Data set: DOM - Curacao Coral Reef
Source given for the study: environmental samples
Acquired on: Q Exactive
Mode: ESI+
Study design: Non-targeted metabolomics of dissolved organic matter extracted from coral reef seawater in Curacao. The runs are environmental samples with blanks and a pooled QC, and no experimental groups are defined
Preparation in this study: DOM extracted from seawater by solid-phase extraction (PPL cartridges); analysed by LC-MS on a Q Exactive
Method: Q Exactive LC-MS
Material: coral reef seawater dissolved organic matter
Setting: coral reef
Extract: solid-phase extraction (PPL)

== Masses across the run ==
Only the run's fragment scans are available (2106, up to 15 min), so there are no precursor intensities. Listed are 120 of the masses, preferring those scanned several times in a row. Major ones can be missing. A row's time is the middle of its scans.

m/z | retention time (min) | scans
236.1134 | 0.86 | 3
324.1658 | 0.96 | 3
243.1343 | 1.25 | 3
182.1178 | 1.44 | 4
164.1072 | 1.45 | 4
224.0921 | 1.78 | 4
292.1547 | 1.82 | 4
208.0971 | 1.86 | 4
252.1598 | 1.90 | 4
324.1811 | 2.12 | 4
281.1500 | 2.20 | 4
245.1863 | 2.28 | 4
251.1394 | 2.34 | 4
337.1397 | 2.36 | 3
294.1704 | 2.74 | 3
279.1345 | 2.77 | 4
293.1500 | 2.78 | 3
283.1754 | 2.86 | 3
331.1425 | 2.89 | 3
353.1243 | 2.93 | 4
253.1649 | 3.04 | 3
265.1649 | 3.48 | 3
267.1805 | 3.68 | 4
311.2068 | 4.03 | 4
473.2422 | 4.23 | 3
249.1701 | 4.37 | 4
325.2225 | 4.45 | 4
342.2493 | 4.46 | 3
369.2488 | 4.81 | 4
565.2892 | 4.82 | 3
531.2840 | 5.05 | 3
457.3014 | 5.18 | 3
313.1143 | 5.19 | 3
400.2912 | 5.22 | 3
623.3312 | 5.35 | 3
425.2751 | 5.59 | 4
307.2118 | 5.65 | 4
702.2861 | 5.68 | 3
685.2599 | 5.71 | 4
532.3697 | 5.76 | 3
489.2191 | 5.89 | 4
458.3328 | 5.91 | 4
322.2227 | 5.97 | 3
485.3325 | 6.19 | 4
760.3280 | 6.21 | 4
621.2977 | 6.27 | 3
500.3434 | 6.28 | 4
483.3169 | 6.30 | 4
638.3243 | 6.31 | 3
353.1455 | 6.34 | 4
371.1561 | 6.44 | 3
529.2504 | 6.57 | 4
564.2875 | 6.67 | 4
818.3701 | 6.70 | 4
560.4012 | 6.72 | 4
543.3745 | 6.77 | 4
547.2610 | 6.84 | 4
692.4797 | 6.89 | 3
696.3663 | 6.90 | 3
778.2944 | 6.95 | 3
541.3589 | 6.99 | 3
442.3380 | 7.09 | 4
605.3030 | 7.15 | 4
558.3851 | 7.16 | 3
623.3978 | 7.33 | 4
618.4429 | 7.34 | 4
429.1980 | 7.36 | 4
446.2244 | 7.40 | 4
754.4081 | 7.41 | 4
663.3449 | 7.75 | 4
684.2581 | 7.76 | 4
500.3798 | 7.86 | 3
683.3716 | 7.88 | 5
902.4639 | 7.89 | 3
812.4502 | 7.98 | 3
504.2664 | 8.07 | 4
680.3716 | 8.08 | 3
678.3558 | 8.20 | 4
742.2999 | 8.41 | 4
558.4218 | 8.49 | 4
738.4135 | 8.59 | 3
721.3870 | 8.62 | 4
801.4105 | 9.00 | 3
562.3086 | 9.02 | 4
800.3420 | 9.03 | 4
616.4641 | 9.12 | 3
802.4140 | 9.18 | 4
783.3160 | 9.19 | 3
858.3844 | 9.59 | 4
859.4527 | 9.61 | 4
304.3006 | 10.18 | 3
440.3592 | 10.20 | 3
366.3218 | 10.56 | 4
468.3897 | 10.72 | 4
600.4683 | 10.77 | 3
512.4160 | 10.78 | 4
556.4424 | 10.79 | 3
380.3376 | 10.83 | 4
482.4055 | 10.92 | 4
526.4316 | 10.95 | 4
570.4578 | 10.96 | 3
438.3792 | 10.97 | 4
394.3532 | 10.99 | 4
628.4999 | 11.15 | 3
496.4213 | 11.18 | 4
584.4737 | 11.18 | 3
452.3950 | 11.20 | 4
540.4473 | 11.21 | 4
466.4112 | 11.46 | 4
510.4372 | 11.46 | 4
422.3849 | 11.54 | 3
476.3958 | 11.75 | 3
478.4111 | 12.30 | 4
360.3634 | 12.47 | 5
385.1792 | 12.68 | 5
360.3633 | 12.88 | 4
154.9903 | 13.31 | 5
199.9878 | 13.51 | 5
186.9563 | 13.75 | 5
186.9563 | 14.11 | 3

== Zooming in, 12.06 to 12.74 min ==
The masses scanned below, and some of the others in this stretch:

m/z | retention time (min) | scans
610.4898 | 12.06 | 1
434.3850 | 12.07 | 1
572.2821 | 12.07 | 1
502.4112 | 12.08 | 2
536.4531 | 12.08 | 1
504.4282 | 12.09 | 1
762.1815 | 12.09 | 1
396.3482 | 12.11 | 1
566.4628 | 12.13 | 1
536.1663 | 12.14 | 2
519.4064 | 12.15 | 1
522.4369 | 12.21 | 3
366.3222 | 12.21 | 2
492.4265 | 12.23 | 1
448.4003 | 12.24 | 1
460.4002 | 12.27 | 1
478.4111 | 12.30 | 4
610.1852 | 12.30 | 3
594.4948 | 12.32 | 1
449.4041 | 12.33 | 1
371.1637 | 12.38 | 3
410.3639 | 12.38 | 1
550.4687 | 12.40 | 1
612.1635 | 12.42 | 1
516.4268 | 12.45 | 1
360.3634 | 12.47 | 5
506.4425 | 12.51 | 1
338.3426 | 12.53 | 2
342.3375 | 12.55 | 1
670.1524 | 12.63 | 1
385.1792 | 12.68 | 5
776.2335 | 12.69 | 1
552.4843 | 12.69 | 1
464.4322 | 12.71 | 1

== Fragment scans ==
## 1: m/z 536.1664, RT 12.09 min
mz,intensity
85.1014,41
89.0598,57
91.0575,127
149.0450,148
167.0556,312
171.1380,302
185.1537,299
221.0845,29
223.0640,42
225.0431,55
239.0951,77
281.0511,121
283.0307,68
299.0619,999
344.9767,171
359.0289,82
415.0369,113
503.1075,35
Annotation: Fragments with one fitting formula: 171.1380 C10H19O2+, 89.0598 C4H9O2+. No formula scored well. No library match.

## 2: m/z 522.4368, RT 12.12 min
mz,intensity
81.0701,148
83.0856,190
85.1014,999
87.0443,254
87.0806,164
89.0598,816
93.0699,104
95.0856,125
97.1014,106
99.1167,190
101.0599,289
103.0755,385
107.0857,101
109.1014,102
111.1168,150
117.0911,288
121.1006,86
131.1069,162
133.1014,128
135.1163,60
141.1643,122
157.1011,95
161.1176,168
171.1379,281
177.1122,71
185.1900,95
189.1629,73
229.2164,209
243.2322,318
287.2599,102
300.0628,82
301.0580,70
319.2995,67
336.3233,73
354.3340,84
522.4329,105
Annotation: Ion C28H60NO7+, likely [M+NH4]+ of C28H56O7; structure open. Estimated probability 0.87.
Annotated peaks: 522.4329 precursor; 287.2599 C20H33N+•; 243.2322 C15H31O2+; 229.2164 C14H29O2+; 185.1900 C12H25O+; 171.1379 C10H19O2+; 161.1176 C8H17O3+; 157.1011 C12H13+; 141.1643 C10H21+; 135.1163 C10H15+; 133.1014 C10H13+; 131.1069 C7H15O2+; 121.1006 C9H13+; 117.0911 C6H13O2+; 111.1168 C8H15+; 109.1014 C8H13+; 107.0857 C8H11+; 103.0755 C5H11O2+; 101.0599 C5H9O2+; 99.1167 C7H15+; 97.1014 C7H13+; 95.0856 C7H11+; 93.0699 C7H9+; 87.0806 C5H11O+; 87.0443 C4H7O2+; 85.1014 C6H13+; 83.0856 C6H11+; 81.0701 C6H9+

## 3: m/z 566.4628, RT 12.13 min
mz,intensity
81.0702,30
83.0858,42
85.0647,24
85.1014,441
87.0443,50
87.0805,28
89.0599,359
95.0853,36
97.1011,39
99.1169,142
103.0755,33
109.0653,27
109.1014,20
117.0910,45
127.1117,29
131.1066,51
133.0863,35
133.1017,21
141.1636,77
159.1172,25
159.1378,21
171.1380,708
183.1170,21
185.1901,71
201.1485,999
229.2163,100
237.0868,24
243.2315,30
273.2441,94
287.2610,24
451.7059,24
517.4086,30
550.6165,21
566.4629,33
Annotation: Ranked ion formulas (unconfirmed): C30H64NO8+, score 0.60. If right, neutral C30H60O8, [M+NH4]+. If C30H64NO8+: fragments: 229.2163 C14H29O2+, 201.1485 C11H21O3+, 185.1901 C12H25O+, 171.1380 C10H19O2+, 141.1636 C10H21+, 131.1066 C7H15O2+, 117.0910 C6H13O2+, 99.1169 C7H15+, 87.0443 C4H7O2+, 85.1014 C6H13+, 83.0858 C6H11+. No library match.

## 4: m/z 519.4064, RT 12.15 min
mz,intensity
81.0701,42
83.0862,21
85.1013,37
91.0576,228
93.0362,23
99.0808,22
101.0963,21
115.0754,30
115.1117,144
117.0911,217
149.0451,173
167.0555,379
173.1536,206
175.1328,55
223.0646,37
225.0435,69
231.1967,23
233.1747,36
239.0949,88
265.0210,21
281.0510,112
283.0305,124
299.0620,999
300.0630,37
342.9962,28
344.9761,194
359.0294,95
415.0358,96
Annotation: Fragments with one fitting formula: 173.1536 C10H21O2+, 117.0911 C6H13O2+, 115.1117 C7H15O+. No formula scored well. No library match.

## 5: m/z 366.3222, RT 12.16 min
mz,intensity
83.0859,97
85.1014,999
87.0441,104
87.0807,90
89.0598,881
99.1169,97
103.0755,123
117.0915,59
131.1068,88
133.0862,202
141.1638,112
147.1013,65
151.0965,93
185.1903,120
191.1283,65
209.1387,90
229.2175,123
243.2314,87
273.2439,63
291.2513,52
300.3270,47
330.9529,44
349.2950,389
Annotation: Precursor loses NH3 to 349.2950. Fragments with one fitting formula: 141.1638 C10H21+, 133.0862 C6H13O3+, 131.1068 C7H15O2+, 117.0915 C6H13O2+, 103.0755 C5H11O2+, 99.1169 C7H15+, 89.0598 C4H9O2+, 87.0807 C5H11O+, 87.0441 C4H7O2+, 85.1014 C6H13+, 83.0859 C6H11+. Often a marker: 133.0862 (polyethylene glycol unit), 89.0598 (polyethylene glycol unit); isomers are possible. No formula scored well. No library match.

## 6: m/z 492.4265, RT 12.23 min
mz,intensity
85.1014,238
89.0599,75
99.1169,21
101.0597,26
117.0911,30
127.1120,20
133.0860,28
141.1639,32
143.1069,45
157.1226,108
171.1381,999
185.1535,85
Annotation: Ion formula probably C27H58NO6+. This ion alone may not settle the call. Estimated probability 0.81.
Annotated peaks: 185.1535 C11H21O2+; 171.1381 C10H19O2+; 157.1226 C9H17O2+; 143.1069 C8H15O2+; 85.1014 C6H13+

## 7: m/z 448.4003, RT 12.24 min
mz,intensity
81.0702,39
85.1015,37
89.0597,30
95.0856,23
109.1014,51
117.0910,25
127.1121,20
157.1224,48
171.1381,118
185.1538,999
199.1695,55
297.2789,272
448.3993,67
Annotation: Ranked ion formulas (unconfirmed): C25H54NO5+, score 0.88. If right, neutral C25H50O5, [M+NH4]+. If C25H54NO5+: assigned product ions: 199.1695 C12H23O2+, 185.1538 C11H21O2+, 171.1381 C10H19O2+, 157.1224 C9H17O2+, 109.1014 C8H13+. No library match.

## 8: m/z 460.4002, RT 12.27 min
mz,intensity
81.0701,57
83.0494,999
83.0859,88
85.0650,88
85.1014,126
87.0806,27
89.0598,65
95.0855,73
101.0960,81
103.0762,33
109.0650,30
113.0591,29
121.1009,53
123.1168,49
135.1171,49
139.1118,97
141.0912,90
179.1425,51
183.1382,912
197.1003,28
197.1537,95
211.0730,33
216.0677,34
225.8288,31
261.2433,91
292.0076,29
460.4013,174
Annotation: Ion formula probably C26H54NO5+. Estimated probability 0.51.
Annotated peaks: 460.4013 precursor; 261.2433 C15H33O3+; 197.1537 C12H21O2+; 183.1382 C11H19O2+; 179.1425 C12H19O+; 141.0912 C8H13O2+; 139.1118 C9H15O+; 135.1171 C10H15+; 123.1168 C9H15+; 121.1009 C9H13+; 101.0960 C6H13O+; 95.0855 C7H11+; 85.1014 C6H13+; 85.0650 C5H9O+; 83.0859 C6H11+; 83.0494 C5H7O+; 81.0701 C6H9+

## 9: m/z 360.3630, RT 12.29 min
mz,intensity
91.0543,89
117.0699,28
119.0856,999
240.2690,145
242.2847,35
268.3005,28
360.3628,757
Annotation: Tentatively (4-ethylphenyl)methyl-dimethyl-tetradecylazanium, CCCCCCCCCCCCCC[N+](C)(C)Cc1ccc(CC)cc1 or a related isomer (C25H46N, [M]+). Estimated probability 0.62. Likely class: Benzene and substituted derivatives.
Annotated peaks: 360.3628 precursor; 240.2690 C16H34N+; 119.0856 C9H11+; 91.0543 C7H7+

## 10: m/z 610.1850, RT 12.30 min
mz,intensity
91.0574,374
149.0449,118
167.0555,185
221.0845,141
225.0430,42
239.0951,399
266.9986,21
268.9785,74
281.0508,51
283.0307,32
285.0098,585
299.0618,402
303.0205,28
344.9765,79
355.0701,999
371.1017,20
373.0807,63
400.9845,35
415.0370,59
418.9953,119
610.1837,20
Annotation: Reads as siloxane background ion. Estimated probability 0.95.

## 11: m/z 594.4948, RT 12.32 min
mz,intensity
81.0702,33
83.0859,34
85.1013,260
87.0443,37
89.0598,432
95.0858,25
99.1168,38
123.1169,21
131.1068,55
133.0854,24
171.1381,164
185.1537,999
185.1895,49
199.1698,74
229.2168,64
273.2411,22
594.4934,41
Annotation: Ion C32H68NO8+, likely [M+NH4]+ of C32H64O8; structure open. Estimated probability 0.96. Likely class: Fatty Acyls.
Candidates for C32H64O8 [M+NH4]+, with the chance of each: CCCCCCCCCCOCCOCCOCCOCCOCCOCCOC(=O)CCCCCCCCC, p=18%; CCCCCCCCCCCOCCOCCOCCOCCOCCOCCOC(=O)CCCCCCCC (in silico), p=8%; not listed, p=74%
Annotated peaks: 594.4934 precursor; 229.2168 C14H29O2+; 199.1698 C12H23O2+; 185.1895 C12H25O+; 185.1537 C11H21O2+; 171.1381 C10H19O2+; 131.1068 C7H15O2+; 85.1013 C6H13+

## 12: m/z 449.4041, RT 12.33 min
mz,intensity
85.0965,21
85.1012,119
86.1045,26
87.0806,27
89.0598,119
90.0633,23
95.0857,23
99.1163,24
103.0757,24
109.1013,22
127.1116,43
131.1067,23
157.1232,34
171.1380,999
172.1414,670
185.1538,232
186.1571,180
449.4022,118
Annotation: Fragments with one fitting formula: 171.1380 C10H19O2+, 89.0598 C4H9O2+, 85.1012 C6H13+. No formula scored well. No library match.

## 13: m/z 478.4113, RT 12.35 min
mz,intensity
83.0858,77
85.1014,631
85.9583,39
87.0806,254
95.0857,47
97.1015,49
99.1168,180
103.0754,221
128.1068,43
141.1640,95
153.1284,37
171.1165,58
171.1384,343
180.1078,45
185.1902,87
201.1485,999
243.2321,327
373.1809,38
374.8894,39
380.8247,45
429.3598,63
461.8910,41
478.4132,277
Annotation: Ion C26H56NO6+, likely [M+NH4]+ of C26H52O6; structure open. Estimated probability 0.92. Likely class: Fatty Acyls.
Annotated peaks: 478.4132 precursor; 243.2321 C15H31O2+; 201.1485 C11H21O3+; 185.1902 C12H25O+; 171.1384 C10H19O2+; 171.1165 C13H15+; 141.1640 C10H21+; 103.0754 C5H11O2+; 99.1168 C7H15+; 97.1015 C7H13+; 95.0857 C7H11+; 87.0806 C5H11O+; 85.1014 C6H13+; 83.0858 C6H11+

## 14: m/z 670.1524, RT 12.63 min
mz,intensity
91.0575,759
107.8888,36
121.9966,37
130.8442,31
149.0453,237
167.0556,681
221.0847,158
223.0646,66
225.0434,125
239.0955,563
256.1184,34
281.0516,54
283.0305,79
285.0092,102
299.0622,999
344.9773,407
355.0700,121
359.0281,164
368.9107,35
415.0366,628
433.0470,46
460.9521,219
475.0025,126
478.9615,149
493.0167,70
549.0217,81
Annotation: Reads as siloxane background ion. Estimated probability 0.95.

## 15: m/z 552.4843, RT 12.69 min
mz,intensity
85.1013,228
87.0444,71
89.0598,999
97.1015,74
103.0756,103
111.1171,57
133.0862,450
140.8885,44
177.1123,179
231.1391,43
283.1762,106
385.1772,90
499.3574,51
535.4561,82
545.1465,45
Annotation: Tentatively CCCCCCCCCCCCCCCCCCOCCOCCOCCOCCOCCOCCO or a related isomer (C30H62O7, [M+NH4]+). Estimated probability 0.63. Likely class: Organooxygen compounds.
Annotated peaks: 535.4561 C30H63O7+; 283.1762 C12H27O7+; 111.1171 C8H15+; 103.0756 C5H11O2+; 97.1015 C7H13+; 87.0444 C4H7O2+; 85.1013 C6H13+

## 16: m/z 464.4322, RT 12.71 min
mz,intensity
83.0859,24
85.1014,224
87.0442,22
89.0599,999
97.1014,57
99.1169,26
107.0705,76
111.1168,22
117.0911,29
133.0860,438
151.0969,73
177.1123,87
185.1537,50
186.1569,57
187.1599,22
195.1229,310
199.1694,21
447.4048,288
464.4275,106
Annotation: Tentatively 2-[2-[2-(2-octadecoxyethoxy)ethoxy]ethoxy]ethanol, CCCCCCCCCCCCCCCCCCOCCOCCOCCOCCO or a related isomer (C26H54O5, [M+NH4]+). Estimated probability 0.69. Likely class: Organooxygen compounds.
Annotated peaks: 464.4275 precursor; 447.4048 C26H55O5+; 195.1229 C8H19O5+; 185.1537 C11H21O2+; 151.0969 C6H15O4+; 107.0705 C4H11O3+; 97.1014 C7H13+; 85.1014 C6H13+

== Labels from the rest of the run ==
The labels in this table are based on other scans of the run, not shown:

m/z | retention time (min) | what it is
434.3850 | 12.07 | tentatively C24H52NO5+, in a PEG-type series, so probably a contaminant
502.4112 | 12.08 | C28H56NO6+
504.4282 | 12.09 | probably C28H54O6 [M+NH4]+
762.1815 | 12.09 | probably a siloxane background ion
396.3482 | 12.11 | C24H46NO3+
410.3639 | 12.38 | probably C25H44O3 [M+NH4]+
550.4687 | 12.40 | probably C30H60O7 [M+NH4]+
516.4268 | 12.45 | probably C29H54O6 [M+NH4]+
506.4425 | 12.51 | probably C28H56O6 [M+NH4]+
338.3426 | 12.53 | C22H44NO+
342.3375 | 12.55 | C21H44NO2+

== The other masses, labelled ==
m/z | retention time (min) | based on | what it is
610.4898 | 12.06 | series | probably an ethoxylated polymer, one of a series 44.026 Da apart in neutral mass
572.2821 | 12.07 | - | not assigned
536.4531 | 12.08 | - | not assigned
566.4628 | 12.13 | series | probably an ethoxylated polymer, one of a series 44.026 Da apart in neutral mass
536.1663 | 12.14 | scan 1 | not assigned
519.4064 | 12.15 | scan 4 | not assigned
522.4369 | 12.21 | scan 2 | probably C28H56O7 [M+NH4]+, in a PEG-type series, so probably a contaminant
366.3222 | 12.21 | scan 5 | not assigned
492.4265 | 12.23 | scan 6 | tentatively C27H58NO6+
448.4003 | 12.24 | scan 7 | not assigned
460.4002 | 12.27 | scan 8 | tentatively C26H54NO5+
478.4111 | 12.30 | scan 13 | probably C26H52O6 [M+NH4]+, in a PEG-type series, so probably a contaminant
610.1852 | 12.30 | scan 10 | probably a siloxane background ion
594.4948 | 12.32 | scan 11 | probably C32H64O8 [M+NH4]+
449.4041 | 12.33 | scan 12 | not assigned
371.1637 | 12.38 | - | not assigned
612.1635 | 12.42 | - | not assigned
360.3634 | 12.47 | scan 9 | tentatively (4-ethylphenyl)methyl-dimethyl-tetradecylazanium or an isomer, C25H46N [M]+, usually a lab contaminant
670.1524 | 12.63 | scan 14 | probably a siloxane background ion
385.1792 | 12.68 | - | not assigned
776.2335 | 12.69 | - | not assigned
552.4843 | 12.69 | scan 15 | tentatively CCCCCCCCCCCCCCCCCCOCCOCCOCCOCCOCCOCCO or an isomer, C30H62O7 [M+NH4]+, usually a lab contaminant
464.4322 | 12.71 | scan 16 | tentatively 2-[2-[2-(2-octadecoxyethoxy)ethoxy]ethoxy]ethanol or an isomer, C26H54O5 [M+NH4]+, usually a lab contaminant